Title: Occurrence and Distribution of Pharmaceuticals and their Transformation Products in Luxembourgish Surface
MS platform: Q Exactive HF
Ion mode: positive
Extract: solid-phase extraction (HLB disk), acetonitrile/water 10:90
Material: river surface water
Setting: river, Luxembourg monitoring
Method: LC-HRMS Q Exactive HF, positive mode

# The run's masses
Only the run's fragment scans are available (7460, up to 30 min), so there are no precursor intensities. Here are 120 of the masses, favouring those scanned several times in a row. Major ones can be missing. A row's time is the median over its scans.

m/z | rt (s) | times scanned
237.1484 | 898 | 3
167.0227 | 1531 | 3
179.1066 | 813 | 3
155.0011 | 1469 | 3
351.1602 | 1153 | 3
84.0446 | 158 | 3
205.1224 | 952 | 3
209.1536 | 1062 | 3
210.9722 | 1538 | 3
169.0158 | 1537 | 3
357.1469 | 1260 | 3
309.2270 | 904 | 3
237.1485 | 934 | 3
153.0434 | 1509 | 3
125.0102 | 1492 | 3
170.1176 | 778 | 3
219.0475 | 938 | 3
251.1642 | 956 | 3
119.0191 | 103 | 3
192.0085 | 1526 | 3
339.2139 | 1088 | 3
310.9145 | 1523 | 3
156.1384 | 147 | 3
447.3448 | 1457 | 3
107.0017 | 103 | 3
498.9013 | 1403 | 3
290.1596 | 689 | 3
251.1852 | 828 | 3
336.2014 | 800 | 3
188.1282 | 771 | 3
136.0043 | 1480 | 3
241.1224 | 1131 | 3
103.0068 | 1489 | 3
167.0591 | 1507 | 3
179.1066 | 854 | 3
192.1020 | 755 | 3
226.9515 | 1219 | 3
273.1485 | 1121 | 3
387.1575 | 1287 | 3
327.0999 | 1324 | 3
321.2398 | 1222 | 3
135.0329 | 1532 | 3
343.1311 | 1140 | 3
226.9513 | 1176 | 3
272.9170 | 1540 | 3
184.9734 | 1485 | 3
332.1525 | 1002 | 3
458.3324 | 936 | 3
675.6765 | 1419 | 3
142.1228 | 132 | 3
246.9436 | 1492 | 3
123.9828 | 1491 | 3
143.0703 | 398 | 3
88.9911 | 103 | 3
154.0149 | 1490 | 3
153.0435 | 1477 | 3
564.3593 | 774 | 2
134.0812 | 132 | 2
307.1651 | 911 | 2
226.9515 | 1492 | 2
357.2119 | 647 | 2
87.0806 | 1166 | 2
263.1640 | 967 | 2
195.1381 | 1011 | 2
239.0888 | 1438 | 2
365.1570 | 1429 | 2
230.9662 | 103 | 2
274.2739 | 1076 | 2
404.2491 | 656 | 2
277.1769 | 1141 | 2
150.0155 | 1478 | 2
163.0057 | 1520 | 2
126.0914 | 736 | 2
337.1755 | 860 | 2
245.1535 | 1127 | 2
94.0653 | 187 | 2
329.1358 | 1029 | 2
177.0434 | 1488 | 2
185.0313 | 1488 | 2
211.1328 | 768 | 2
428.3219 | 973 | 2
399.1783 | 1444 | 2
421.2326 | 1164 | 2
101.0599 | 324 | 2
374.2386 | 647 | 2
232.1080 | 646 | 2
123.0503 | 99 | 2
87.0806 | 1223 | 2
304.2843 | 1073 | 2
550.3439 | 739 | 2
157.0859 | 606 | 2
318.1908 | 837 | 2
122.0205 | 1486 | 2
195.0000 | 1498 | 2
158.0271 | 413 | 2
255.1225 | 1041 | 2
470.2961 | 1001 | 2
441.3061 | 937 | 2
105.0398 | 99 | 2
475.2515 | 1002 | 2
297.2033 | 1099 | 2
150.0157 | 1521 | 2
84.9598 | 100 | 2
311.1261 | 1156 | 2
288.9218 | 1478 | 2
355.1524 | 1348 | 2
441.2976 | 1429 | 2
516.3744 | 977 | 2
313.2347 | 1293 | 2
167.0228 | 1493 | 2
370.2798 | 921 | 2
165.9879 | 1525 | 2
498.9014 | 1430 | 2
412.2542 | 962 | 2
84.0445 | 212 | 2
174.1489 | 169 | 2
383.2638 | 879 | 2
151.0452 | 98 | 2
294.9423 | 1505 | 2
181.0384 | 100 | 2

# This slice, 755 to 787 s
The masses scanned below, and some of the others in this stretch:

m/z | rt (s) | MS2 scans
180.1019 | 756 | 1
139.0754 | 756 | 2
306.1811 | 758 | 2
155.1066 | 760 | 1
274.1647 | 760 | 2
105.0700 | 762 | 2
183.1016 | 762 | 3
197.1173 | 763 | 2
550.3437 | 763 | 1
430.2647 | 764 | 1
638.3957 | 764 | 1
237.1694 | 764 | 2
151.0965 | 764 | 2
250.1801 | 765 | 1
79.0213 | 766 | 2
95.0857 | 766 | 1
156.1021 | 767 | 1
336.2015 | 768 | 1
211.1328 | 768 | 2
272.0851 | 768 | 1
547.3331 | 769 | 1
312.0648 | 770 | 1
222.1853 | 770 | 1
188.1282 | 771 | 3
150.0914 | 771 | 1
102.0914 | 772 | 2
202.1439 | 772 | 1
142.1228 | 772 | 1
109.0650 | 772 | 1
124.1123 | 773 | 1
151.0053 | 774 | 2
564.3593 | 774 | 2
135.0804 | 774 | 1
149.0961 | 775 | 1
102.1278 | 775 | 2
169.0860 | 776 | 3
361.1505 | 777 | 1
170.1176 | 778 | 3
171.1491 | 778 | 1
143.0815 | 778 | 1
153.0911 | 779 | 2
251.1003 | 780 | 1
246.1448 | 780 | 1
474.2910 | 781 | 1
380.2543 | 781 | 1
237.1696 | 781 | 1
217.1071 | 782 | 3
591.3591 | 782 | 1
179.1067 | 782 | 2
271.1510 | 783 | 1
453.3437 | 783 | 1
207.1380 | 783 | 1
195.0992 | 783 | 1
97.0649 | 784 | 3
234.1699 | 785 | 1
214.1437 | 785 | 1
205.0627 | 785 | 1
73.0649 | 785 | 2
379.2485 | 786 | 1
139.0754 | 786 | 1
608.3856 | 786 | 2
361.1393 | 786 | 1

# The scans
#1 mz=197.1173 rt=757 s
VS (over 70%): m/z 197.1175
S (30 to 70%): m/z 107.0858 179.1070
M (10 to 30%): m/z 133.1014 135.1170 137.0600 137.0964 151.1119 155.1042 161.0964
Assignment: Formula C11H16O3, ion [M+H]+. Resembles Loliolide (CC1(C)CC(O)CC2(C)OC(=O)C=C12) but not peak for peak; possibly an isomer.
Peak assignments:
107.0858 C8H11+
133.1014 C10H13+
135.1170 C10H15+
137.0600 C8H9O2+
137.0964 C9H13O+
151.1119 C10H15O+
161.0964 C11H13O+
179.1070 C11H15O2+
197.1175 C11H17O3+ (precursor)

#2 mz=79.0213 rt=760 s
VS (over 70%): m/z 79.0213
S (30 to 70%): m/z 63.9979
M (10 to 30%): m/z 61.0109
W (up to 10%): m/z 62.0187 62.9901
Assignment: Dimethyl sulfoxide, C[S+](C)[O-]; C2H6OS, [M+H]+. No standard was run.
Peak assignments:
61.0109 C2H5S+
79.0213 C2H7OS+ (precursor)
Ranked candidates for C2H6OS [M+H]+:
0.90 Dimethyl sulfoxide, C[S+](C)[O-]
0.10 none of these

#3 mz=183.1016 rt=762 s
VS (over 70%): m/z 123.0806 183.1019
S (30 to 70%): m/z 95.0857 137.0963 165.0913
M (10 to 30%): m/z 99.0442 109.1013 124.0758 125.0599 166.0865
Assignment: Likely formula C10H14O3 ([M+H]+, ion C10H15O3+).
Peak assignments:
95.0857 C7H11+
99.0442 C5H7O2+
109.1013 C8H13+
123.0806 C8H11O+
125.0599 C7H9O2+
137.0963 C9H13O+
165.0913 C10H13O2+
183.1019 C10H15O3+ (precursor)

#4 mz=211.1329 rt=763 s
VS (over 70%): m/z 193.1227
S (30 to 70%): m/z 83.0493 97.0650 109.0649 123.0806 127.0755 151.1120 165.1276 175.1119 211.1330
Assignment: Likely formula C12H18O3 ([M+H]+, ion C12H19O3+).
Peak assignments:
83.0493 C5H7O+
97.0650 C6H9O+
109.0649 C7H9O+
123.0806 C8H11O+
127.0755 C7H11O2+
151.1120 C10H15O+
165.1276 C11H17O+
175.1119 C12H15O+
193.1227 C12H17O2+
211.1330 C12H19O3+ (precursor)

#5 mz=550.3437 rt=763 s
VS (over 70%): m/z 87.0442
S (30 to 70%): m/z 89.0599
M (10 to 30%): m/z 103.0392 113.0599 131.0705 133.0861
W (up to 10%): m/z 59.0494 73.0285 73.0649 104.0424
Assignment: Likely formula C23H48O13 ([M+NH4]+, ion C23H52NO13+).
Peak assignments:
59.0494 C3H7O+
73.0285 C3H5O2+
73.0649 C4H9O+
87.0442 C4H7O2+
89.0599 C4H9O2+
103.0392 C4H7O3+
113.0599 C6H9O2+
131.0705 C6H11O3+
133.0861 C6H13O3+

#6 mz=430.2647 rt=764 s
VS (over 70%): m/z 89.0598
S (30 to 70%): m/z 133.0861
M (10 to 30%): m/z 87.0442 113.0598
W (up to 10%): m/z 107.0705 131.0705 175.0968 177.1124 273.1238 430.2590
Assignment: Likely formula C18H36O10 ([M+NH4]+, ion C18H40NO10+).
Peak assignments:
87.0442 C4H7O2+
89.0598 C4H9O2+
113.0598 C6H9O2+
131.0705 C6H11O3+
133.0861 C6H13O3+
177.1124 C8H17O4+
Ranked candidates for C18H36O10 [M+NH4]+:
0.10 COC(=O)CCOCCOCCOCCOCCOCCOCCOCCO
0.06 O=C(O)CCCOCCOCCOCCOCCOCCOCCOCCO (in silico)
0.03 CC(=O)C(O)COCCOCCOCCOCCOCCOCCOCCO (in silico)
0.81 none of these

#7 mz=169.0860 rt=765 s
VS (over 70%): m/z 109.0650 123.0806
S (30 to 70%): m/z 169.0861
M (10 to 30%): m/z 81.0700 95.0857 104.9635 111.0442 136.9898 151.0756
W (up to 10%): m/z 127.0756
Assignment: Composition C9H13O3+; not identified further.
Peak assignments:
81.0700 C6H9+
95.0857 C7H11+
109.0650 C7H9O+
111.0442 C6H7O2+
123.0806 C8H11O+
127.0756 C7H11O2+
151.0756 C9H11O2+
169.0861 C9H13O3+ (precursor)

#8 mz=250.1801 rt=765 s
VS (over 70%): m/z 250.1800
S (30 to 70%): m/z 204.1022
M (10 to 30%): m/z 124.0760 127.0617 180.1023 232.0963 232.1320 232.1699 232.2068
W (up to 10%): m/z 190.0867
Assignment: Tentative composition C15H24NO2+. This scan alone may not settle the call.

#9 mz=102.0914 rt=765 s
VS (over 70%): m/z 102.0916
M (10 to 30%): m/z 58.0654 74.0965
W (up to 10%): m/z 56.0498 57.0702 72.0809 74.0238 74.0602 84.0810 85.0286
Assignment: Composition C5H12NO+; not identified further.
Peak assignments:
56.0498 C3H6N+
57.0702 C4H9+
58.0654 C3H8N+
72.0809 C4H10N+
74.0602 C3H8NO+
74.0965 C4H12N+
84.0810 C5H10N+
102.0916 C5H12NO+ (precursor)

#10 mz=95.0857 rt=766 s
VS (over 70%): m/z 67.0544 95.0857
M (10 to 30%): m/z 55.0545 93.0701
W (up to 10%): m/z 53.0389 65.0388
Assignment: Composition C7H11+; not identified further.
Peak assignments:
55.0545 C4H7+
65.0388 C5H5+
67.0544 C5H7+
95.0857 C7H11+ (precursor)

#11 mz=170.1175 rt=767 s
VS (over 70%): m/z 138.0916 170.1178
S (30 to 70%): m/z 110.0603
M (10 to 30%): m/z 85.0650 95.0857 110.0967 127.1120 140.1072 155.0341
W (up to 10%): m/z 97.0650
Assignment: Composition C9H16NO2+; not identified further.
Peak assignments:
85.0650 C5H9O+
95.0857 C7H11+
97.0650 C6H9O+
110.0603 C6H8NO+
110.0967 C7H12N+
127.1120 C8H15O+
138.0916 C8H12NO+
140.1072 C8H14NO+
170.1178 C9H16NO2+ (precursor)

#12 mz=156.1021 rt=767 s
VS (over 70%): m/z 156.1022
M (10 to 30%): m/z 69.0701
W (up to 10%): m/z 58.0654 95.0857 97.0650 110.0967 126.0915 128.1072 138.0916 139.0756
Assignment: Composition C8H14NO2+; not identified further.
Peak assignments:
58.0654 C3H8N+
69.0701 C5H9+
95.0857 C7H11+
97.0650 C6H9O+
110.0967 C7H12N+
126.0915 C7H12NO+
128.1072 C7H14NO+
138.0916 C8H12NO+
139.0756 C8H11O2+
156.1022 C8H14NO2+ (precursor)

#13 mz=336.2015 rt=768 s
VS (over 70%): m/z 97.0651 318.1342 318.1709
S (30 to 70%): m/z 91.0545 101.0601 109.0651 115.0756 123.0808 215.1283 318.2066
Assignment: Tentative composition C15H30NO7+. This spectrum alone may not be enough to confirm it.

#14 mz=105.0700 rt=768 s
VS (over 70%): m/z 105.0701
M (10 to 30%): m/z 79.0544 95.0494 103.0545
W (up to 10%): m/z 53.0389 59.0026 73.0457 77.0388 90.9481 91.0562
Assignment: Composition C8H9+; not identified further.

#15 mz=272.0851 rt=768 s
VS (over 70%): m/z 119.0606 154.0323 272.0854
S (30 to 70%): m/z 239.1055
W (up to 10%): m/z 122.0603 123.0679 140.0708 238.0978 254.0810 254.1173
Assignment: [M+H]+ of C14H13N3OS, probably Cc1c(CSc2nc3ccccc3[nH]2)[nH]ccc1=O. Likely class: Benzimidazoles.
Peak assignments:
119.0606 C7H7N2+ (piece *c1nc2ccccc2[nH]1)
122.0603 C7H8NO+ (piece *Cc1[nH]ccc(=O)c1C)
154.0323 C7H8NOS+ (piece *SCc1[nH]ccc(=O)c1C)
238.0978 C14H12N3O+
239.1055 C14H13N3O+•
272.0854 C14H14N3OS+ (precursor)
Ranked candidates for C14H13N3OS [M+H]+:
0.72 Cc1c(CSc2nc3ccccc3[nH]2)[nH]ccc1=O
0.28 none of these

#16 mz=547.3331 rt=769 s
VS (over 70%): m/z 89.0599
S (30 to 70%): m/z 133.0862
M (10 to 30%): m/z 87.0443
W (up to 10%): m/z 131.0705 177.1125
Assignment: [M+H]+ of C24H50O13, probably dodecaethylene glycol, OCCOCCOCCOCCOCCOCCOCCOCCOCCOCCOCCOCCO.
Peak assignments:
87.0443 C4H7O2+
89.0599 C4H9O2+ (piece *CCOCCO)
133.0862 C6H13O3+ (piece *CCOCCOCCO)
Ranked candidates for C24H50O13 [M+H]+:
0.84 dodecaethylene glycol, OCCOCCOCCOCCOCCOCCOCCOCCOCCOCCOCCOCCO
0.16 none of these

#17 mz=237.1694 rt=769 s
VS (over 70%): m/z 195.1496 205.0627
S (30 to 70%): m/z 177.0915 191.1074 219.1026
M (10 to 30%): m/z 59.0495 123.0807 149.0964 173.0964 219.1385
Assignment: Composition C11H25O5+; not identified further. This scan alone may not settle the call.

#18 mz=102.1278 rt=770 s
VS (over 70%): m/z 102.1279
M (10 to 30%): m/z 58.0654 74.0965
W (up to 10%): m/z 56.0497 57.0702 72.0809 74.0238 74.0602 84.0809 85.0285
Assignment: Likely formula C6H15N ([M+H]+, ion C6H16N+).
Peak assignments:
57.0702 C4H9+
58.0654 C3H8N+
72.0809 C4H10N+
74.0965 C4H12N+
102.1279 C6H16N+ (precursor)
Ranked candidates for C6H15N [M+H]+:
0.56 Triethylamine, CCN(CC)CC
0.04 hexylamine, CCCCCCN
0.40 none of these

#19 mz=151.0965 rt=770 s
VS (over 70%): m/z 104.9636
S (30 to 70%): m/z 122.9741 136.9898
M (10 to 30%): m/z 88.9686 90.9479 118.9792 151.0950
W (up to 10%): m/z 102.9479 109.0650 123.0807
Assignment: Likely formula C6H14O4 ([M+H]+, ion C6H15O4+). Some main peaks are unassigned, so the spectrum may be mixed.

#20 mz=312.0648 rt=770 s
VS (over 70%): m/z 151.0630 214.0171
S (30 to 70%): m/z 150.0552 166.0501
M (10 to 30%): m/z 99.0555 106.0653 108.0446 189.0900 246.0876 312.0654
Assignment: [M+H]+ of C12H13N3O5S, probably Cc1cc(NS(=O)(=O)c2ccc(NCC(=O)O)cc2)no1. Likely class: Benzene and substituted derivatives.
Peak assignments:
99.0555 C4H7N2O+ (piece *Nc1cc(C)on1)
106.0653 C7H8N+
108.0446 C6H6NO+
150.0552 C8H8NO2+ (piece *c1ccc(NCC(=O)O)cc1)
151.0630 C8H9NO2+•
166.0501 C8H8NO3+
189.0900 C10H11N3O+•
214.0171 C8H8NO4S+ (piece *S(=O)(=O)c1ccc(NCC(=O)O)cc1)
246.0876 C12H12N3O3+
312.0654 C12H14N3O5S+ (precursor)
Ranked candidates for C12H13N3O5S [M+H]+:
0.72 Cc1cc(NS(=O)(=O)c2ccc(NCC(=O)O)cc2)no1
0.28 none of these

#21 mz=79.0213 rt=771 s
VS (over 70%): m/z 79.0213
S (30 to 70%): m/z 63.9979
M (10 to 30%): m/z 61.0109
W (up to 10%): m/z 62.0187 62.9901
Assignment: Dimethyl sulfoxide, C[S+](C)[O-]; C2H6OS, [M+H]+. No standard was run.
Peak assignments:
61.0109 C2H5S+
79.0213 C2H7OS+ (precursor)
Ranked candidates for C2H6OS [M+H]+:
0.90 Dimethyl sulfoxide, C[S+](C)[O-]
0.10 none of these

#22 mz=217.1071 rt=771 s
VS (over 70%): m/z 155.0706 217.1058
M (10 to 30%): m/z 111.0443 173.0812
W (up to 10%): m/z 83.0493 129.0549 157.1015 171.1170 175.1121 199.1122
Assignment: Candidate ion formulas, none certain: C10H17O5+ 0.82. The first would be C10H16O5 as [M+H]+. Under C10H17O5+: peaks explained: 173.0812 C8H13O4+, 155.0706 C8H11O3+, 129.0549 C6H9O3+, 111.0443 C6H7O2+, 83.0493 C5H7O+. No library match.

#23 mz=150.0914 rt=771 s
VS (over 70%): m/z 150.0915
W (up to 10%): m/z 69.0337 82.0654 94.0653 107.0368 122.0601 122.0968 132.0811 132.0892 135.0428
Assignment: Likely formula C9H11NO ([M+H]+, ion C9H12NO+).
Peak assignments:
69.0337 C4H5O+
82.0654 C5H8N+
94.0653 C6H8N+
107.0368 C6H5NO+•
122.0601 C7H8NO+
122.0968 C8H12N+
132.0811 C9H10N+
150.0915 C9H12NO+ (precursor)
Ranked candidates for C9H11NO [M+H]+:
0.16 2,5,6,7-tetrahydro-1H-quinolin-8-one, O=C1CCCC2=C1NCC=C2
0.12 3,4-Dihydro-5-(5-methyl-2-furanyl)-2H-pyrrole, Cc1ccc(C2=NCCC2)o1
0.03 2-methyl-1,5,6,7-tetrahydroindol-4-one, Cc1cc2c([nH]1)CCCC2=O
0.69 none of these

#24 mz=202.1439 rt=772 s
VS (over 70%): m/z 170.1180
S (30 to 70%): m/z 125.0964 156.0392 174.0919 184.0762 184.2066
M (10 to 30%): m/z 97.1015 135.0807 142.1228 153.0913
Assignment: Precursor loses CH4O to 170.1180, C2H4O2 to 142.1228. By mass alone: 170.1180 C9H16NO2+, 142.1228 C8H16NO+, 125.0964 C8H13O+, 97.1015 C7H13+. No formula scored well. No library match.

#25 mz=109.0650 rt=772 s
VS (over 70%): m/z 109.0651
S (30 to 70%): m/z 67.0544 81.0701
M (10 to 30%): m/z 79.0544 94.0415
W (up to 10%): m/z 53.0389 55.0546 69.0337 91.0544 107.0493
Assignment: Composition C7H9O+; not identified further.
Peak assignments:
53.0389 C4H5+
55.0546 C4H7+
67.0544 C5H7+
69.0337 C4H5O+
79.0544 C6H7+
81.0701 C6H9+
91.0544 C7H7+
94.0415 C6H6O+•
109.0651 C7H9O+ (precursor)

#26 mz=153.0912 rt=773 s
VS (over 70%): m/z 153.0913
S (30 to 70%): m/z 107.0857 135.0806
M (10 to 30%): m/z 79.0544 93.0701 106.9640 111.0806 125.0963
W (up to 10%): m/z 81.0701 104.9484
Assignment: Composition C9H13O2+; not identified further.
Peak assignments:
79.0544 C6H7+
81.0701 C6H9+
93.0701 C7H9+
107.0857 C8H11+
111.0806 C7H11O+
125.0963 C8H13O+
135.0806 C9H11O+
153.0913 C9H13O2+ (precursor)

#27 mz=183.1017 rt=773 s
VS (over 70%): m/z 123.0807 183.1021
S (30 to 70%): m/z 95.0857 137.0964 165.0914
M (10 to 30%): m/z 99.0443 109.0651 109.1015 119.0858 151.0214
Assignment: Composition C10H15O3+; not identified further.
Peak assignments:
95.0857 C7H11+
99.0443 C5H7O2+
109.0651 C7H9O+
109.1015 C8H13+
119.0858 C9H11+
123.0807 C8H11O+
137.0964 C9H13O+
165.0914 C10H13O2+
183.1021 C10H15O3+ (precursor)

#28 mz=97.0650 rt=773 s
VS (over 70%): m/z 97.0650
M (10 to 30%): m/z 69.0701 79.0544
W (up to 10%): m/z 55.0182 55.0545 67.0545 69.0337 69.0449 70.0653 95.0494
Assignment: Precursor loses H2O to 79.0544, CO to 69.0701, C2H2O to 55.0545, C3H6 to 55.0182. By mass alone: 95.0494 C6H7O+, 79.0544 C6H7+, 69.0701 C5H9+, 69.0449 C3H5N2+, 69.0337 C4H5O+, 67.0545 C5H7+, 55.0545 C4H7+, 55.0182 C3H3O+. No formula scored well. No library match.

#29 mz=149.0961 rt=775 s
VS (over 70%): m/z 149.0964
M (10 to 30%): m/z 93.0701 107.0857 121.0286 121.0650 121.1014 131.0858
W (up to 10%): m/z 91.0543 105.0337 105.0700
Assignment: Composition C10H13O+; not identified further.
Peak assignments:
91.0543 C7H7+
93.0701 C7H9+
105.0337 C7H5O+
105.0700 C8H9+
107.0857 C8H11+
121.0650 C8H9O+
121.1014 C9H13+
131.0858 C10H11+
149.0964 C10H13O+ (precursor)

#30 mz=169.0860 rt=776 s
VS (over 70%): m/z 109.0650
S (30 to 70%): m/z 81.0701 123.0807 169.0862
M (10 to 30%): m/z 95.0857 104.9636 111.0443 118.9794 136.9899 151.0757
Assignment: Composition C9H13O3+; not identified further.
Peak assignments:
81.0701 C6H9+
95.0857 C7H11+
109.0650 C7H9O+
111.0443 C6H7O2+
123.0807 C8H11O+
151.0757 C9H11O2+
169.0862 C9H13O3+ (precursor)
Ranked candidates for C9H12O3 [M+H]+:
0.18 3-methyl-2-(3-oxobutyl)-2H-furan-5-one, CC(=O)CCC1OC(=O)C=C1C
0.04 Epoxyoxophorone, CC1(C)CC(=O)C2OC2(C)C1=O
0.03 2-(3-oxobutyl)cyclopentane-1,3-dione, CC(=O)CCC1C(=O)CCC1=O
0.03 CC(=O)CCC1=C(C)COC1=O (in silico)
0.72 none of these

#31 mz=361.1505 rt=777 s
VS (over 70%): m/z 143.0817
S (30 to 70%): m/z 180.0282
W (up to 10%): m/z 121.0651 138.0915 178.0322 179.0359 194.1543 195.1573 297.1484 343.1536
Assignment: By mass alone: 143.0817 C6H11N2O2+, 138.0915 C8H12NO+, 121.0651 C8H9O+. Candidate ion formulas, none certain: C17H21N4O5+ 0.20. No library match.

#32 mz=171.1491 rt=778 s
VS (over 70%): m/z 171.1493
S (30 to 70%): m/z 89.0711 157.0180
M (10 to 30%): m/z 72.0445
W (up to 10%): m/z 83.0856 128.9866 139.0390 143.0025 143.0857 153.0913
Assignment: [M+H]+ of C9H18N2O; a weak lead is 3-Cyclohexyl-1,1-dimethylurea, CN(C)C(=O)NC1CCCCC1 or something close to it.
Peak assignments:
72.0445 C3H6NO+
83.0856 C6H11+
89.0711 C3H9N2O+
171.1493 C9H19N2O+ (precursor)
Ranked candidates for C9H18N2O [M+H]+:
0.28 3-Cyclohexyl-1,1-dimethylurea, CN(C)C(=O)NC1CCCCC1
0.72 none of these

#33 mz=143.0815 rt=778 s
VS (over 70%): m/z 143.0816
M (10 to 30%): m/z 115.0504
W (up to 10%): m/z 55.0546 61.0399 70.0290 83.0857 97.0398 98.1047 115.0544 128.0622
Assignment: Likely formula C6H10N2O2 ([M+H]+, ion C6H11N2O2+).
Peak assignments:
55.0546 C4H7+
70.0290 C3H4NO+
97.0398 C4H5N2O+
115.0504 C4H7N2O2+
143.0816 C6H11N2O2+ (precursor)

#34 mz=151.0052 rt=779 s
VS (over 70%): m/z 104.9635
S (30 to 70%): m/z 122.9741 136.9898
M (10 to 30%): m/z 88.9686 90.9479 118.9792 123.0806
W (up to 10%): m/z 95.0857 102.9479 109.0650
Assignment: Reads as inorganic or metal-containing ion.

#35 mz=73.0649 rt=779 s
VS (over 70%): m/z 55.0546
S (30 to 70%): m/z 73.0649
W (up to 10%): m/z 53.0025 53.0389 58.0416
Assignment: Likely formula C4H8O ([M+H]+, ion C4H9O+).
Peak assignments:
55.0546 C4H7+
73.0649 C4H9O+ (precursor)
Ranked candidates for C4H8O [M+H]+:
0.47 Butanone, CCC(C)=O
0.11 2-methylpropanal, CC(C)C=O
0.42 none of these

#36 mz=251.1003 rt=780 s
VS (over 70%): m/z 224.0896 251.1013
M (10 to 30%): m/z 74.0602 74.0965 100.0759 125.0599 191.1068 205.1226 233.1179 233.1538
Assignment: Tentative composition C10H16N2NaO4+.
Peak assignments:
74.0602 C3H8NO+
74.0965 C4H12N+
100.0759 C5H10NO+
125.0599 C7H9O2+
224.0896 C9H15NNaO4+
251.1013 C10H16N2NaO4+ (precursor)

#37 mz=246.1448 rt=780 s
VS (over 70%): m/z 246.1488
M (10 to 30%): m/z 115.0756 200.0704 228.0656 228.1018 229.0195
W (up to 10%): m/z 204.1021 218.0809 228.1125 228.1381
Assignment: By mass alone: 115.0756 C6H11O2+. No formula scored well. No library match.

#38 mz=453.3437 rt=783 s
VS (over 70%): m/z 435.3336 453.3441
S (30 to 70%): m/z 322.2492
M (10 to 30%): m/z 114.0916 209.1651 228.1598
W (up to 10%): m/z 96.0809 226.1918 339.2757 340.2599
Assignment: [M+H]+ of C24H44N4O4; best candidate, uncertain: O=C1CCCCCNC(=O)CCCCCNC(=O)CCCCCNC(=O)CCCCCN1.
Peak assignments:
96.0809 C6H10N+
114.0916 C6H12NO+
209.1651 C12H21N2O+
226.1918 C12H24N3O+
228.1598 C12H22NO3+
322.2492 C18H32N3O2+
339.2757 C18H35N4O2+
340.2599 C18H34N3O3+
435.3336 C24H43N4O3+
453.3441 C24H45N4O4+ (precursor)
Ranked candidates for C24H44N4O4 [M+H]+:
0.64 O=C1CCCCCNC(=O)CCCCCNC(=O)CCCCCNC(=O)CCCCCN1
0.36 none of these

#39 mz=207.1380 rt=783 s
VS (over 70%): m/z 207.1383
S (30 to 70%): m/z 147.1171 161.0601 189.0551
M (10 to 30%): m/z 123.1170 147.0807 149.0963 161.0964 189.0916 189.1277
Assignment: Composition C13H19O2+; not identified further.
Peak assignments:
123.1170 C9H15+
147.0807 C10H11O+
147.1171 C11H15+
149.0963 C10H13O+
161.0964 C11H13O+
189.1277 C13H17O+
207.1383 C13H19O2+ (precursor)

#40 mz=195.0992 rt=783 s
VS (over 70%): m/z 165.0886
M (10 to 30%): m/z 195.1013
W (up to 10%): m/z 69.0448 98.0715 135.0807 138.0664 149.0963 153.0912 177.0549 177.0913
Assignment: Tentative composition C9H16NaO3+. This spectrum alone may not be enough to confirm it.
Peak assignments:
165.0886 C8H14NaO2+
195.1013 C9H16NaO3+ (precursor)

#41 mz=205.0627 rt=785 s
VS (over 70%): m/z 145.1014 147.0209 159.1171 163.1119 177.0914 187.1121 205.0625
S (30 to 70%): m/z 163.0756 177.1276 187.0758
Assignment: Tentative composition C10H14KO2+. Another ion of the same compound would help confirm this.

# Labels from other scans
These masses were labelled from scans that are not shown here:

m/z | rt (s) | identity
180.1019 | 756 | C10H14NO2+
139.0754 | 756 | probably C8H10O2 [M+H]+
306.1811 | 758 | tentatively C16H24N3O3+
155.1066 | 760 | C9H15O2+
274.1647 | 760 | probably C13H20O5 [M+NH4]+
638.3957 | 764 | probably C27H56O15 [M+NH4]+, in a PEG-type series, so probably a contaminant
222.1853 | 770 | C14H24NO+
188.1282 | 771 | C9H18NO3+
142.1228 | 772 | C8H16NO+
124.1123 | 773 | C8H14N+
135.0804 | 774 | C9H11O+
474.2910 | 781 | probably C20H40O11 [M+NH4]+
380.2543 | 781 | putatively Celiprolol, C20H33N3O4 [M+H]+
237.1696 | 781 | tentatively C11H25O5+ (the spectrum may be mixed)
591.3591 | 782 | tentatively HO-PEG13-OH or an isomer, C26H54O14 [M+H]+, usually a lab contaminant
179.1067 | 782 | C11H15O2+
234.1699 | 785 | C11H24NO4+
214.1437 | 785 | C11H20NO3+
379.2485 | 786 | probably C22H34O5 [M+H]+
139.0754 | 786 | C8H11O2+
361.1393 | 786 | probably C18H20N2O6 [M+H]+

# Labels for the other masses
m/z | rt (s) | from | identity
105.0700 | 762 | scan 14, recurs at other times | probably C8H9+ (perhaps background, or a peak's tail)
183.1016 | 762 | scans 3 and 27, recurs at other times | probably C10H14O3 [M+H]+ (perhaps background, or a peak's tail)
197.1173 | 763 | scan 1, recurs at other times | tentatively Loliolide or an isomer, C11H16O3 [M+H]+ (perhaps background, or a peak's tail)
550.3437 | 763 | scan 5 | probably C23H48O13 [M+NH4]+, in a PEG-type series, so probably a contaminant
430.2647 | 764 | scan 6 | probably C18H36O10 [M+NH4]+
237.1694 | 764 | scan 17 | probably C11H25O5+
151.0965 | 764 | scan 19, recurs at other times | probably C6H14O4 [M+H]+ (the spectrum may be mixed) (perhaps background, or a peak's tail)
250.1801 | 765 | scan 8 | tentatively C15H24NO2+
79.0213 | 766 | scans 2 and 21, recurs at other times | Dimethyl sulfoxide, C2H6OS [M+H]+, usually a lab contaminant (perhaps background, or a peak's tail)
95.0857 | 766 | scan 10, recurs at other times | C7H11+ (perhaps background, or a peak's tail)
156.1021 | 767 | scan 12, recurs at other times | C8H14NO2+ (perhaps background, or a peak's tail)
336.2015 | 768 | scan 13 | tentatively C15H30NO7+
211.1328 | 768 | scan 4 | probably C12H18O3 [M+H]+
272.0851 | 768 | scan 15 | likely Cc1c(CSc2nc3ccccc3[nH]2)[nH]ccc1=O, C14H13N3OS [M+H]+
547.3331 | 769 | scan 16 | likely dodecaethylene glycol, C24H50O13 [M+H]+, usually a lab contaminant
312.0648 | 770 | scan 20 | likely Cc1cc(NS(=O)(=O)c2ccc(NCC(=O)O)cc2)no1, C12H13N3O5S [M+H]+
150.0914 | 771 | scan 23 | probably C9H11NO [M+H]+
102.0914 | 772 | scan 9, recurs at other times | C5H12NO+ (perhaps background, or a peak's tail)
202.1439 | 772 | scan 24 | not assigned
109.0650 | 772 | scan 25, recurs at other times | C7H9O+ (perhaps background, or a peak's tail)
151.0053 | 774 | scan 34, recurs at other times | probably an inorganic or metal-containing ion (perhaps background, or a peak's tail)
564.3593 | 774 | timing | probably [M+NH4]+ of the molecule that gives 547.3331 (likely dodecaethylene glycol), usually a lab contaminant
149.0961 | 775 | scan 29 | C10H13O+
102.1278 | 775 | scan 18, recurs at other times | probably C6H15N [M+H]+ (perhaps background, or a peak's tail)
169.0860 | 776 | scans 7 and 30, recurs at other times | C9H13O3+ (perhaps background, or a peak's tail)
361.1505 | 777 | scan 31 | not assigned
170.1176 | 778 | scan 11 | C9H16NO2+
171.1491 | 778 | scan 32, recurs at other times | tentatively 3-Cyclohexyl-1,1-dimethylurea or an isomer, C9H18N2O [M+H]+ (perhaps background, or a peak's tail)
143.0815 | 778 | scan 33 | probably C6H10N2O2 [M+H]+
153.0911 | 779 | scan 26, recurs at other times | C9H13O2+ (perhaps background, or a peak's tail)
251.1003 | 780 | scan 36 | tentatively C10H16N2NaO4+
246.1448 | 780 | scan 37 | not assigned
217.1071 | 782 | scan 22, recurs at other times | not assigned (perhaps background, or a peak's tail)
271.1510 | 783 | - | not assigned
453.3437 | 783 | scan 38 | tentatively O=C1CCCCCNC(=O)CCCCCNC(=O)CCCCCNC(=O)CCCCCN1, C24H44N4O4 [M+H]+, usually a lab contaminant
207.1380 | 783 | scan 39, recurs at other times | C13H19O2+ (perhaps background, or a peak's tail)
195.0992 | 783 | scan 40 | tentatively C9H16NaO3+
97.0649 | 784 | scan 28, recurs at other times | not assigned (perhaps background, or a peak's tail)
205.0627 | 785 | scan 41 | tentatively C10H14KO2+
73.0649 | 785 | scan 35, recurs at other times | probably C4H8O [M+H]+ (perhaps background, or a peak's tail)
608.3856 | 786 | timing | probably [M+NH4]+ of the molecule that gives 591.3591 (tentatively HO-PEG13-OH or an isomer), usually a lab contaminant

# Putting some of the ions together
- At 769 s, 2 masses probably come from one molecule, likely dodecaethylene glycol (C24H50O13), usually a lab contaminant: 547.3331 [M+H]+ and 564.3593 [M+NH4]+.
- At 782 s, 2 masses probably come from one molecule, tentatively HO-PEG13-OH or an isomer (C26H54O14), usually a lab contaminant: 591.3591 [M+H]+ and 608.3856 [M+NH4]+.